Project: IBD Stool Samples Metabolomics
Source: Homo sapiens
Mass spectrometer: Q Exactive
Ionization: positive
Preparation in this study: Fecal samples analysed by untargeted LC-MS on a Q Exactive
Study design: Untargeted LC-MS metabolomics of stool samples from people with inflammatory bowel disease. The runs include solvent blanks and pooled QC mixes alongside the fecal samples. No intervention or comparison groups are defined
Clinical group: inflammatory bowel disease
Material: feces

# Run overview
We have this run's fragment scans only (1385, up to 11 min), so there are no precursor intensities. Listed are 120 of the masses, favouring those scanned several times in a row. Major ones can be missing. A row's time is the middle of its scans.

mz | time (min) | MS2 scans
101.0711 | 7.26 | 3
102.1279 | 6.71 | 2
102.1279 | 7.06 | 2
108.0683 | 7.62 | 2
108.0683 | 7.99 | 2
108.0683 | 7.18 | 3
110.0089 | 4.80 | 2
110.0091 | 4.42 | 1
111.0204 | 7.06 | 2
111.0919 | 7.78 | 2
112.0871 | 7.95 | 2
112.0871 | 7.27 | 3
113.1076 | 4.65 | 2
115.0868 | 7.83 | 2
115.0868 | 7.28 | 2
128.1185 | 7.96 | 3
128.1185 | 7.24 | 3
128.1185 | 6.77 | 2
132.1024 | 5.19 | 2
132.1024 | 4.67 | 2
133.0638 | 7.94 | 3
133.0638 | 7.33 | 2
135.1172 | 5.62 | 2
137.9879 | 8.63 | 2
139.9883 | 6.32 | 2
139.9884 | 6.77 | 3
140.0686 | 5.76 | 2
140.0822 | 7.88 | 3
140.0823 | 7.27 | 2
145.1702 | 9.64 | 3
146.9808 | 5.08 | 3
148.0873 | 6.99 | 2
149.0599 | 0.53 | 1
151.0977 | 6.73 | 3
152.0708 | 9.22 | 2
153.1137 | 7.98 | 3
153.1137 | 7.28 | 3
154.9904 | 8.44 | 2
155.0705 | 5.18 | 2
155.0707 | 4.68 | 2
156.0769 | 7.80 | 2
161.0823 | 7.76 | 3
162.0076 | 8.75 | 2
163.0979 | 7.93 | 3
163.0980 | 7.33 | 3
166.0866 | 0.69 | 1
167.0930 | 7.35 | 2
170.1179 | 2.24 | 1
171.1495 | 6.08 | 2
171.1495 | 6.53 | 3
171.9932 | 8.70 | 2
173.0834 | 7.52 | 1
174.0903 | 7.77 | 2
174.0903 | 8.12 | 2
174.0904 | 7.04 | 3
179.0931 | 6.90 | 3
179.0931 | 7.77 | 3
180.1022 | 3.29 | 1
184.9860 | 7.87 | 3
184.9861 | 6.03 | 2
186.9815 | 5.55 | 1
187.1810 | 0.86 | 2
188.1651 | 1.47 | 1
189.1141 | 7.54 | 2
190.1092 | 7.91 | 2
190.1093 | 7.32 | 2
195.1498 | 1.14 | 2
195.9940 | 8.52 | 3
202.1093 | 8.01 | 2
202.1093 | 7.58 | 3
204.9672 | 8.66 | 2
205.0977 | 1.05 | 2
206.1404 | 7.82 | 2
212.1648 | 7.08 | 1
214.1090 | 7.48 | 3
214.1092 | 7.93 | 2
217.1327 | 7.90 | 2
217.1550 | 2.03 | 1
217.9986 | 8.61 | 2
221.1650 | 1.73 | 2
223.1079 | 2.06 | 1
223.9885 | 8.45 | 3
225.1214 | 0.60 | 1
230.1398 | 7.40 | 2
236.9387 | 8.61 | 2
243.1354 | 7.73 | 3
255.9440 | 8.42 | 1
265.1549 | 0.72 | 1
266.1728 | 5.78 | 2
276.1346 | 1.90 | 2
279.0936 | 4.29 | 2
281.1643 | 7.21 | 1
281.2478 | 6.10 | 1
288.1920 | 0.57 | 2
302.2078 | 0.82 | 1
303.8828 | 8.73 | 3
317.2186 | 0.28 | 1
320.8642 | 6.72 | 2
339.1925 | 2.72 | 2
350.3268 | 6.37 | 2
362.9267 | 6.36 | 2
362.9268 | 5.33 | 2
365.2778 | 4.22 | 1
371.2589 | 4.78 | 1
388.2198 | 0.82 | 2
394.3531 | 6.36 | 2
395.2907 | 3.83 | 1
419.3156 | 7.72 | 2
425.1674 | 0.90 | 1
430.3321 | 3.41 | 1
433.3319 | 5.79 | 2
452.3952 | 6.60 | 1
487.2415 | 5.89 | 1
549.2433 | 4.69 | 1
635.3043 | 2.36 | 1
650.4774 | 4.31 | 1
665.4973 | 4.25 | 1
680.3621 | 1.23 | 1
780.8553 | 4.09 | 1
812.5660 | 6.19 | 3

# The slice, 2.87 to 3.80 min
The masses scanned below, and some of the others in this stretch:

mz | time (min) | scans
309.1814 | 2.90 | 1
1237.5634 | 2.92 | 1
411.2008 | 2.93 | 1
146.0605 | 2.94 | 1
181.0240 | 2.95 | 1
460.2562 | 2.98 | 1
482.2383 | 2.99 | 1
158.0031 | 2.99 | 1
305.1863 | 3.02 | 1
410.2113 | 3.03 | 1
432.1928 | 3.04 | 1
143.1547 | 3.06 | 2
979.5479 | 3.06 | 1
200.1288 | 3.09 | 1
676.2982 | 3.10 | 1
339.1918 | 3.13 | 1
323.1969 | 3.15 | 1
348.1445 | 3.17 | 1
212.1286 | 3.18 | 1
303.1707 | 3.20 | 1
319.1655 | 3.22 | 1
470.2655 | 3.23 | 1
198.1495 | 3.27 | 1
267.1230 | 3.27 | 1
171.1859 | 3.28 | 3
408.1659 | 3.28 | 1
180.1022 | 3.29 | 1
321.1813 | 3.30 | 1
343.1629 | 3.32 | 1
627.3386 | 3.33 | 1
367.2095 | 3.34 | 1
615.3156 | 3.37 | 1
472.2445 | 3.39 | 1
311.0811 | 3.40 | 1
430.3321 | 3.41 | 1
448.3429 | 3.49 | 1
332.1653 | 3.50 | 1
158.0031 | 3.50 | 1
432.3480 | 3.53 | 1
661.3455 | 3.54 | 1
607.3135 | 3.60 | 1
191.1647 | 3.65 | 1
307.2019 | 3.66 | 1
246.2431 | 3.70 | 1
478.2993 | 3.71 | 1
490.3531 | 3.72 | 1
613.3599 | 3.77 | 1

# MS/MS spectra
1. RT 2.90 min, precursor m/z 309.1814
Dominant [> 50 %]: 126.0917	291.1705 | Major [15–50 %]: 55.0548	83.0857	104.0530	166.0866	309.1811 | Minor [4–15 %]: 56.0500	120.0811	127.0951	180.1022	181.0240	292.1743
Best ion formula, uncertain: C16H25N2O4+. Class: Carboxylic acids and derivatives. This scan alone may not settle the call.
Fragment ions: m/z 55.0548 C4H7+; m/z 56.0500 C3H6N+; m/z 83.0857 C6H11+; m/z 120.0811 C8H10N+; m/z 126.0917 C7H12NO+; m/z 166.0866 C9H12NO2+; m/z 180.1022 C10H14NO2+; m/z 181.0240 C7H5N2O4+; m/z 291.1705 C16H23N2O3+ loss of H2O; m/z 309.1811 precursor

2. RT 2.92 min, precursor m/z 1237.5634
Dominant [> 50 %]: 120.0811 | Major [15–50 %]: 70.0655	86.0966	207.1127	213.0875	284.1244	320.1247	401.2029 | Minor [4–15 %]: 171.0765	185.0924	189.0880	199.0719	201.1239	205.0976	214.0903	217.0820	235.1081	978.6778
By mass alone: 171.0765 C7H11N2O3+, 120.0811 C8H10N+, 86.0966 C5H12N+, 70.0655 C4H8N+. Possible markers: 120.0811 (phenylalanine immonium), 86.0966 (leucine or isoleucine immonium), 70.0655 (proline immonium). No confident formula. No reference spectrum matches.

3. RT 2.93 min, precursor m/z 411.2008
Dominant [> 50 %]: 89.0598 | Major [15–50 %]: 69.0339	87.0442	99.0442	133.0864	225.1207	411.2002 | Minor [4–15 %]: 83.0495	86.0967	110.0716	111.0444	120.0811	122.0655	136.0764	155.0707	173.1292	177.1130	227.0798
Ion C20H28N4NaO4+, likely [M+Na]+ of C20H28N4O4; structure open. This ion alone may not settle the call.
Fragment ions: m/z 69.0339 C4H5O+; m/z 83.0495 C5H7O+; m/z 86.0967 C5H12N+; m/z 87.0442 C4H7O2+; m/z 99.0442 C5H7O2+; m/z 110.0716 C5H8N3+; m/z 111.0444 C6H7O2+; m/z 120.0811 C8H10N+; m/z 136.0764 C8H10NO+; m/z 155.0707 C8H11O3+; m/z 173.1292 C8H17N2O2+; m/z 225.1207 C9H18N2NaO3+; m/z 227.0798 C11H12N2NaO2+; m/z 411.2002 precursor

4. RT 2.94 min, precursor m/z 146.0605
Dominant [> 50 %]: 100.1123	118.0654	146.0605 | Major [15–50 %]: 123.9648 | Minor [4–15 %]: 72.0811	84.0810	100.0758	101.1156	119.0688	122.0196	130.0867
Composition C9H8NO+; not identified further. Class: Indoles and derivatives.
Fragment ions: m/z 118.0654 C8H8N+ loss of CO; m/z 146.0605 precursor

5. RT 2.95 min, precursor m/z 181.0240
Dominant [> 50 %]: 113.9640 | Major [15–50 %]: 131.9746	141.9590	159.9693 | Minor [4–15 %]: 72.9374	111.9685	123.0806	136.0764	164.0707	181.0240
Likely inorganic or metal-containing ion.

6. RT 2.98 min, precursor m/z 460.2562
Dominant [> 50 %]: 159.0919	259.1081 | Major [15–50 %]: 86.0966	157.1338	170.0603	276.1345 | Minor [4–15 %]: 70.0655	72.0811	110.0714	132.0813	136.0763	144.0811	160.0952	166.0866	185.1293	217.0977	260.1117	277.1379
Ion C23H34N5O5+, likely [M+H]+ of C23H33N5O5; structure open. Class: Polypeptides.
Fragment ions: m/z 70.0655 C4H8N+; m/z 72.0811 C4H10N+; m/z 86.0966 C5H12N+; m/z 110.0714 C5H8N3+; m/z 132.0813 C9H10N+; m/z 136.0763 C8H10NO+; m/z 144.0811 C10H10N+; m/z 157.1338 C8H17N2O+; m/z 159.0919 C10H11N2+; m/z 166.0866 C9H12NO2+; m/z 170.0603 C11H8NO+; m/z 185.1293 C9H17N2O2+; m/z 217.0977 C12H13N2O2+; m/z 259.1081 C14H15N2O3+; m/z 276.1345 C14H18N3O3+
Candidates for C23H33N5O5 [M+H]+, with the chance of each: CCC(C)C(NC(=O)C(C)N)C(=O)NC(Cc1c[nH]c2ccccc12)C(=O)NC(C)C(=O)O (in silico) 5%; CC(C)CC(NC(=O)C(C)N)C(=O)NC(Cc1c[nH]c2ccccc12)C(=O)NC(C)C(=O)O (in silico) 5%; none of these 90%

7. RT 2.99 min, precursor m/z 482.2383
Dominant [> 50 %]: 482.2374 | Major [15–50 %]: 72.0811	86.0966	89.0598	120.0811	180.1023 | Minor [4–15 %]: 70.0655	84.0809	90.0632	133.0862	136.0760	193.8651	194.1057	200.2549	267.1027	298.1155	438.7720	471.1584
Elutes with scan 6, and together they fit one molecule, C23H33N5O5, as [M+H]+ there and [M+Na]+ here. The ion is then C23H33N5NaO5+.
Fragment ions: m/z 70.0655 C4H8N+; m/z 72.0811 C4H10N+; m/z 84.0809 C5H10N+; m/z 86.0966 C5H12N+; m/z 120.0811 C8H10N+; m/z 136.0760 C8H10NO+; m/z 180.1023 C10H14NO2+; m/z 194.1057 C10H14N2O2+•; m/z 267.1027 C17H15O3+; m/z 298.1155 C11H16N5O5+; m/z 482.2374 precursor

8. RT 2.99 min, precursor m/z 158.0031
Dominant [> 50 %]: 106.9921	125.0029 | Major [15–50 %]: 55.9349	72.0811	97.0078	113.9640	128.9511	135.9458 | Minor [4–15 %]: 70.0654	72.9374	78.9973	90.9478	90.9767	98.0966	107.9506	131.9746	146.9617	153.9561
No confident formula. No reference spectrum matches.

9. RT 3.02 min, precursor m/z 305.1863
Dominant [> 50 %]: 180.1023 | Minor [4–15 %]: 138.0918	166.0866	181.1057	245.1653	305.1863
Composition C17H25N2O3+; not identified further.
Fragment ions: m/z 138.0918 C8H12NO+; m/z 166.0866 C9H12NO2+; m/z 180.1023 C10H14NO2+; m/z 245.1653 C15H21N2O+ loss of C2H4O2; m/z 305.1863 precursor

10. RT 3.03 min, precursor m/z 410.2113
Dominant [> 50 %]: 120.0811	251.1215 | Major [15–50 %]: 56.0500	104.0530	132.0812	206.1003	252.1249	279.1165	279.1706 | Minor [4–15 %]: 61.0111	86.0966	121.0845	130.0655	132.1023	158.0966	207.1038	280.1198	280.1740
[M+H]+ of C20H31N3O4S; a weak lead is Met-Phe-Leu, CSCCC(N)C(=O)NC(Cc1ccccc1)C(=O)NC(CC(C)C)C(=O)O or something close to it. Class: Polypeptides.
Fragment ions: m/z 56.0500 C3H6N+; m/z 61.0111 C2H5S+; m/z 86.0966 C5H12N+; m/z 104.0530 C4H10NS+; m/z 120.0811 C8H10N+; m/z 130.0655 C9H8N+; m/z 132.0812 C9H10N+; m/z 132.1023 C6H14NO2+; m/z 158.0966 C11H12N+; m/z 206.1003 C12H16NS+; m/z 251.1215 C13H19N2OS+; m/z 279.1165 C14H19N2O2S+; m/z 279.1706 C15H23N2O3+

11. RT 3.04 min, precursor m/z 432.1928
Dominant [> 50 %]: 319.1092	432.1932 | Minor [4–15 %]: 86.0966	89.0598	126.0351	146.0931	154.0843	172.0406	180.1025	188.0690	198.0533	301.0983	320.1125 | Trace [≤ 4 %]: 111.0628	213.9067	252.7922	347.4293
Appears at about the same time as scan 10, and together they fit one molecule, C20H31N3O4S, as [M+H]+ there and [M+Na]+ here. Going by this scan only: [M+Na]+ of C20H31N3O4S; a weak lead is Met-Leu-Phe acetate salt, CSCCC(N)C(=O)NC(CC(C)C)C(=O)NC(Cc1ccccc1)C(=O)O or something close to it. Class: Polypeptides. This ion alone may not settle the call.
Fragment ions: m/z 86.0966 C5H12N+; m/z 126.0351 C4H9NNaS+; m/z 146.0931 C5H12N3O2+; m/z 154.0843 C6H13NNaO2+; m/z 180.1025 C10H14NO2+; m/z 188.0690 C9H11NNaO2+; m/z 198.0533 C10H9NNaO2+; m/z 301.0983 C14H18N2NaO2S+; m/z 319.1092 C14H20N2NaO3S+; m/z 432.1932 precursor

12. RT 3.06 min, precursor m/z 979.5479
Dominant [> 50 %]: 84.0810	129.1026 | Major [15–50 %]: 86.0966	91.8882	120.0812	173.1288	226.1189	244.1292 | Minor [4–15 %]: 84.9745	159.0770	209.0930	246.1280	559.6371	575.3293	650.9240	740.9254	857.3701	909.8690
By mass alone: 173.1288 C8H17N2O2+, 159.0770 C6H11N2O3+, 129.1026 C6H13N2O+, 120.0812 C8H10N+, 86.0966 C5H12N+, 84.0810 C5H10N+. Possible markers: 120.0812 (phenylalanine immonium), 86.0966 (leucine or isoleucine immonium), 84.0810 (lysine or pipecolate immonium). No confident formula. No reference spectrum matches.

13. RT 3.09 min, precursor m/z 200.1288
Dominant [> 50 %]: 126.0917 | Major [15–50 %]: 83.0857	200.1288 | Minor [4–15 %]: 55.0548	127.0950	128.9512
Ion C10H18NO3+, likely [M+H]+ of C10H17NO3; structure open.
Fragment ions: m/z 55.0548 C4H7+; m/z 83.0857 C6H11+; m/z 126.0917 C7H12NO+ loss of C3H6O2; m/z 200.1288 precursor

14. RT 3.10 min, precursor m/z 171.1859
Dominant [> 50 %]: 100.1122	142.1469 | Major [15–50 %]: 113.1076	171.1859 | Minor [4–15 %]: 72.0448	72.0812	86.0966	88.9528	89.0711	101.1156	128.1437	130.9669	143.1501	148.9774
Ion C10H23N2+, likely [M+H]+ of C10H22N2; structure open.
Fragment ions: m/z 72.0812 C4H10N+ loss of C6H13N; m/z 86.0966 C5H12N+ loss of C5H11N; m/z 100.1122 C6H14N+ loss of C4H9N; m/z 113.1076 C6H13N2+ loss of C4H10; m/z 128.1437 C8H18N+ loss of C2H5N; m/z 171.1859 precursor
Candidates for C10H22N2 [M+H]+, with the chance of each: N,N,N',N'-tetraethylethene-1,2-diamine, CCN(C=CN(CC)CC)CC 17%; none of these 83%

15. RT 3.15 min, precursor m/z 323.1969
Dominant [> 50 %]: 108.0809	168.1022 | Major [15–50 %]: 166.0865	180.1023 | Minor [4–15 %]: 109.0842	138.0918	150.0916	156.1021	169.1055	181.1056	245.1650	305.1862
Best ion formula, uncertain: C17H27N2O4+.
Fragment ions: m/z 108.0809 C7H10N+; m/z 138.0918 C8H12NO+; m/z 150.0916 C9H12NO+; m/z 156.1021 C8H14NO2+; m/z 166.0865 C9H12NO2+; m/z 168.1022 C9H14NO2+; m/z 180.1023 C10H14NO2+; m/z 245.1650 C15H21N2O+ loss of C2H6O3; m/z 305.1862 C17H25N2O3+ loss of H2O

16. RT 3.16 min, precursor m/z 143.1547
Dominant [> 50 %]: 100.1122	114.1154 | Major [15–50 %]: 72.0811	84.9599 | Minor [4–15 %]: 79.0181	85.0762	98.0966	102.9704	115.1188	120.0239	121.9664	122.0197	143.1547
Ion C8H19N2+, likely [M+H]+ of C8H18N2; structure open.
Fragment ions: m/z 72.0811 C4H10N+ loss of C4H9N; m/z 85.0762 C4H9N2+ loss of C4H10; m/z 98.0966 C6H12N+ loss of C2H7N; m/z 100.1122 C6H14N+ loss of C2H5N; m/z 143.1547 precursor

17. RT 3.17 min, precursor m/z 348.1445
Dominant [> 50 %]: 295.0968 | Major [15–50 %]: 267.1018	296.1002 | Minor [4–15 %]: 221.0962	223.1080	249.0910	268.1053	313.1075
Ion C18H22NO6+, likely [M+NH4]+ of C18H18O6; structure open.
Fragment ions: m/z 221.0962 C16H13O+; m/z 249.0910 C17H13O2+; m/z 267.1018 C17H15O3+; m/z 295.0968 C18H15O4+ loss of 2 H2O + NH3; m/z 313.1075 C18H17O5+ loss of H2O + NH3

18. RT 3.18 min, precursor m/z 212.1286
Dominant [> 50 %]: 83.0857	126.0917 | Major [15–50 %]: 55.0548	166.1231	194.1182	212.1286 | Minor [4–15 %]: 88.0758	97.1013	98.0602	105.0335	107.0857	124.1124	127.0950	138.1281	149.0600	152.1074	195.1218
Composition C11H18NO3+; not identified further.
Fragment ions: m/z 55.0548 C4H7+; m/z 83.0857 C6H11+; m/z 88.0758 C4H10NO+; m/z 97.1013 C7H13+; m/z 98.0602 C5H8NO+; m/z 105.0335 C7H5O+; m/z 107.0857 C8H11+; m/z 124.1124 C8H14N+ loss of C3H4O3; m/z 126.0917 C7H12NO+ loss of C4H6O2; m/z 138.1281 C9H16N+ loss of C2H2O3; m/z 149.0600 C9H9O2+; m/z 152.1074 C9H14NO+ loss of C2H4O2; m/z 166.1231 C10H16NO+ loss of CH2O2; m/z 194.1182 C11H16NO2+ loss of H2O; m/z 212.1286 precursor

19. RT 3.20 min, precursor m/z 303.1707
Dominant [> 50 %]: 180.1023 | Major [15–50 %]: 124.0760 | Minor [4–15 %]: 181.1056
Best ion formula, uncertain: C17H23N2O3+.
Fragment ions: m/z 124.0760 C7H10NO+; m/z 180.1023 C10H14NO2+

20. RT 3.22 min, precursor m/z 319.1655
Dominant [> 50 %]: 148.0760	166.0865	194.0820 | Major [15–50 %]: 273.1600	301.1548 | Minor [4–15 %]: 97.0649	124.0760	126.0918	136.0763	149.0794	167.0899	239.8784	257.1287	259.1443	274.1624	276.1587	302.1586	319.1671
Ion C17H23N2O4+, likely [M+H]+ of C17H22N2O4; structure open.
Fragment ions: m/z 97.0649 C6H9O+; m/z 124.0760 C7H10NO+; m/z 126.0918 C7H12NO+; m/z 136.0763 C8H10NO+; m/z 148.0760 C9H10NO+; m/z 166.0865 C9H12NO2+; m/z 194.0820 C10H12NO3+; m/z 257.1287 C15H17N2O2+ loss of C2H6O2; m/z 259.1443 C15H19N2O2+ loss of C2H4O2; m/z 273.1600 C16H21N2O2+ loss of CH2O2; m/z 301.1548 C17H21N2O3+ loss of H2O; m/z 319.1671 precursor

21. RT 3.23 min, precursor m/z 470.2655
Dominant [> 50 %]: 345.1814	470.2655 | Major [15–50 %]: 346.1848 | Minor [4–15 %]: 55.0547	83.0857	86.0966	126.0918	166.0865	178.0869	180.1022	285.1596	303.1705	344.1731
Best ion formula, uncertain: C26H36N3O5+. Possibly formed in the source.
Fragment ions: m/z 55.0547 C4H7+; m/z 83.0857 C6H11+; m/z 86.0966 C5H12N+; m/z 126.0918 C7H12NO+; m/z 166.0865 C9H12NO2+; m/z 178.0869 C10H12NO2+; m/z 180.1022 C10H14NO2+; m/z 285.1596 C17H21N2O2+; m/z 303.1705 C17H23N2O3+; m/z 345.1814 C19H25N2O4+; m/z 470.2655 precursor

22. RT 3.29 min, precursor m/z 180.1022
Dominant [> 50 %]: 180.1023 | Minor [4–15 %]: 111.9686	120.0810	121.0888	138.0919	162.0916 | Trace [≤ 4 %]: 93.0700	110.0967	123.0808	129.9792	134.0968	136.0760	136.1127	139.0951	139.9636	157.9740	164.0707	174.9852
Composition C10H14NO2+; not identified further.
Fragment ions: m/z 93.0700 C7H9+ loss of C3H5NO2; m/z 110.0967 C7H12N+ loss of C3H2O2; m/z 120.0810 C8H10N+ loss of C2H4O2; m/z 121.0888 C8H11N+•; m/z 123.0808 C8H11O+ loss of C2H3NO; m/z 134.0968 C9H12N+ loss of CH2O2; m/z 136.0760 C8H10NO+ loss of C2H4O; m/z 136.1127 C9H14N+ loss of CO2; m/z 138.0919 C8H12NO+ loss of C2H2O; m/z 162.0916 C10H12NO+ loss of H2O; m/z 164.0707 C9H10NO2+ loss of CH4; m/z 180.1023 precursor

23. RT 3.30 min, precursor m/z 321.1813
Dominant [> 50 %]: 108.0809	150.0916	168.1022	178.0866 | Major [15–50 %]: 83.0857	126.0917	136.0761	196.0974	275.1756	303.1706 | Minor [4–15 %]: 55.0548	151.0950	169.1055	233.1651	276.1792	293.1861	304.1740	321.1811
Ion C17H25N2O4+, likely [M+H]+ of C17H24N2O4; structure open.
Fragment ions: m/z 55.0548 C4H7+; m/z 83.0857 C6H11+; m/z 108.0809 C7H10N+; m/z 126.0917 C7H12NO+; m/z 136.0761 C8H10NO+; m/z 150.0916 C9H12NO+; m/z 168.1022 C9H14NO2+; m/z 178.0866 C10H12NO2+; m/z 196.0974 C10H14NO3+; m/z 233.1651 C14H21N2O+ loss of C3H4O3; m/z 275.1756 C16H23N2O2+ loss of CH2O2; m/z 293.1861 C16H25N2O3+ loss of CO; m/z 303.1706 C17H23N2O3+ loss of H2O; m/z 321.1811 precursor

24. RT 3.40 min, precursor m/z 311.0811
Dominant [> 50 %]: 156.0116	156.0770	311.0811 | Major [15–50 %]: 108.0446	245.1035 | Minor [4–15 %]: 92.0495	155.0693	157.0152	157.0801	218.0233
Neutral formula C12H14N4O4S ([M+H]+); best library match Sulfadimethoxine, SMILES COc1cc(NS(=O)(=O)c2ccc(N)cc2)nc(OC)n1. Ambiguous: Sulfadoxine (COc1ncnc(NS(=O)(=O)c2ccc(N)cc2)c1OC) fits too.
Fragment ions: m/z 92.0495 C6H6N+; m/z 108.0446 C6H6NO+; m/z 156.0116 C6H6NO2S+; m/z 156.0770 C6H10N3O2+; m/z 218.0233 C6H8N3O4S+ loss of C6H7N; m/z 245.1035 C12H13N4O2+ loss of H2O2S; m/z 311.0811 precursor

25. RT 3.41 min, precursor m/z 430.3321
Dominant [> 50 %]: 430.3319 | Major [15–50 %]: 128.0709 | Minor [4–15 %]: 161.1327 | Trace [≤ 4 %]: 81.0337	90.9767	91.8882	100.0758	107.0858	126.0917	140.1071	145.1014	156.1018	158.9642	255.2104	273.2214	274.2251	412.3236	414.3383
Composition C27H44NO3+; not identified further.
Fragment ions: m/z 81.0337 C5H5O+; m/z 100.0758 C5H10NO+; m/z 107.0858 C8H11+; m/z 126.0917 C7H12NO+; m/z 128.0709 C6H10NO2+; m/z 140.1071 C8H14NO+; m/z 145.1014 C11H13+; m/z 156.1018 C8H14NO2+; m/z 161.1327 C12H17+; m/z 255.2104 C19H27+; m/z 273.2214 C19H29O+; m/z 430.3319 precursor

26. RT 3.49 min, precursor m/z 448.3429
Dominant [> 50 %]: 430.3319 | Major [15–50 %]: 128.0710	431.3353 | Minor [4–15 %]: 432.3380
Composition C27H46NO4+; not identified further. Class: Steroids and steroid derivatives.
Fragment ions: m/z 128.0710 C6H10NO2+; m/z 430.3319 C27H44NO3+ loss of H2O

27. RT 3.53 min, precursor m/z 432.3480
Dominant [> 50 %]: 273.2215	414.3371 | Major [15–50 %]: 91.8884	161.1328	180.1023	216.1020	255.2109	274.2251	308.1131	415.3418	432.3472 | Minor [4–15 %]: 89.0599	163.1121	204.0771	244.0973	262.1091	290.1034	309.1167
Ion C27H46NO3+, likely [M+H]+ of C27H45NO3; structure open. Class: Steroids and steroid derivatives.
Fragment ions: m/z 161.1328 C12H17+; m/z 163.1121 C11H15O+; m/z 180.1023 C10H14NO2+; m/z 216.1020 C13H14NO2+; m/z 255.2109 C19H27+; m/z 273.2215 C19H29O+; m/z 414.3371 C27H44NO2+ loss of H2O; m/z 432.3472 precursor

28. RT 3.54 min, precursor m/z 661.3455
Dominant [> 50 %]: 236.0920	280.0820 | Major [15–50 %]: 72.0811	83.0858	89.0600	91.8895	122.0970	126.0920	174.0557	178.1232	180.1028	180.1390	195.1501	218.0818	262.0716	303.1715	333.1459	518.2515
By mass alone: 126.0920 C7H12NO+, 122.0970 C8H12N+, 89.0600 C4H9O2+, 83.0858 C6H11+, 72.0811 C4H10N+. Possible markers: 89.0600 (polyethylene glycol unit). No confident formula. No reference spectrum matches.

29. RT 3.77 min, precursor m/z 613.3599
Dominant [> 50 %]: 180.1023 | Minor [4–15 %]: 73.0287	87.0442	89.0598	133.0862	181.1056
Best ion formula, uncertain: C33H49N4O7+.
Fragment ions: m/z 73.0287 C3H5O2+; m/z 87.0442 C4H7O2+; m/z 180.1023 C10H14NO2+

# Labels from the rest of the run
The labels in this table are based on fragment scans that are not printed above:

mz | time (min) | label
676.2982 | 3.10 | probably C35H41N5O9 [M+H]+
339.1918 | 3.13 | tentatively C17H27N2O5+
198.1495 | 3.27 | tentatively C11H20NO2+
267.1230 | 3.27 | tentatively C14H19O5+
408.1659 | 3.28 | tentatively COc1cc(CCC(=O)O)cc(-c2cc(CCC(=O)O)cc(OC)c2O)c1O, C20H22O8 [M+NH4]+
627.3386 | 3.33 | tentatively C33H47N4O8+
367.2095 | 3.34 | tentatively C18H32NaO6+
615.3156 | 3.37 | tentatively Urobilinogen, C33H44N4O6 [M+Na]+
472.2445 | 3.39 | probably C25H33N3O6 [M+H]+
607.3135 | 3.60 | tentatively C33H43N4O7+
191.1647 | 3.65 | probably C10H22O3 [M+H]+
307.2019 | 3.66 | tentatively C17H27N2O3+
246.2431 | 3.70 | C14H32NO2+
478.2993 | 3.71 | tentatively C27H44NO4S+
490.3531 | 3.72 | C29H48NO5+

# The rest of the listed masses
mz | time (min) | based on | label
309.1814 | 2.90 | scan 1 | tentatively C16H25N2O4+
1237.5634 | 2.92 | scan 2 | unknown
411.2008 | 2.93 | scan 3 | probably C20H28N4O4 [M+Na]+
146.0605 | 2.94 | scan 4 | C9H8NO+
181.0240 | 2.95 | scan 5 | probably an inorganic or metal-containing ion
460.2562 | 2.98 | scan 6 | probably C23H33N5O5 [M+H]+
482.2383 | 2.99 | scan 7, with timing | probably [M+Na]+ of the molecule that gives 460.2562 (C23H33N5O5)
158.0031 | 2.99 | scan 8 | unknown
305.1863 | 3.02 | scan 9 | C17H25N2O3+
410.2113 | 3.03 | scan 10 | tentatively Met-Phe-Leu or an isomer, C20H31N3O4S [M+H]+
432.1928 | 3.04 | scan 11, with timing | tentatively Met-Leu-Phe acetate salt or an isomer, C20H31N3O4S [M+Na]+, though it may just be [M+Na]+ of the molecule that gives 410.2113 (tentatively Met-Phe-Leu or an isomer)
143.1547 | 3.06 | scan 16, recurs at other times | probably C8H18N2 [M+H]+ (perhaps background, or a peak's tail)
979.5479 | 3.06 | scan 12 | unknown
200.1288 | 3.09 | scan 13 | probably C10H17NO3 [M+H]+
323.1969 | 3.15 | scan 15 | tentatively C17H27N2O4+
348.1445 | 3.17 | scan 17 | probably C18H18O6 [M+NH4]+
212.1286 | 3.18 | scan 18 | C11H18NO3+
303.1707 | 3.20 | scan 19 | tentatively C17H23N2O3+
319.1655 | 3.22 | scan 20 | probably C17H22N2O4 [M+H]+
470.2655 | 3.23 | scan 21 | tentatively C26H36N3O5+
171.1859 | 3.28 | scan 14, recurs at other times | probably C10H22N2 [M+H]+ (perhaps background, or a peak's tail)
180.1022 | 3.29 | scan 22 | C10H14NO2+
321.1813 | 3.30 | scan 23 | probably C17H24N2O4 [M+H]+
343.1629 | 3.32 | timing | probably [M+Na]+ of the molecule that gives 321.1813 (C17H24N2O4)
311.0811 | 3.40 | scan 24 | putatively Sulfadimethoxine or an isomer, C12H14N4O4S [M+H]+, often an added standard
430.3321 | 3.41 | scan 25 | C27H44NO3+
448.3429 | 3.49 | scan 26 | C27H46NO4+
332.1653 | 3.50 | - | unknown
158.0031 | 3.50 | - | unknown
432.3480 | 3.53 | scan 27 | probably C27H45NO3 [M+H]+
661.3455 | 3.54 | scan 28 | unknown
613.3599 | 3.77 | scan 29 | tentatively C33H49N4O7+

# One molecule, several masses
- At 2.98 min, 2 masses probably come from one molecule, C23H33N5O5: 460.2562 [M+H]+ and 482.2383 [M+Na]+.
- At 3.30 min, 2 masses probably come from one molecule, C17H24N2O4: 321.1813 [M+H]+ and 343.1629 [M+Na]+.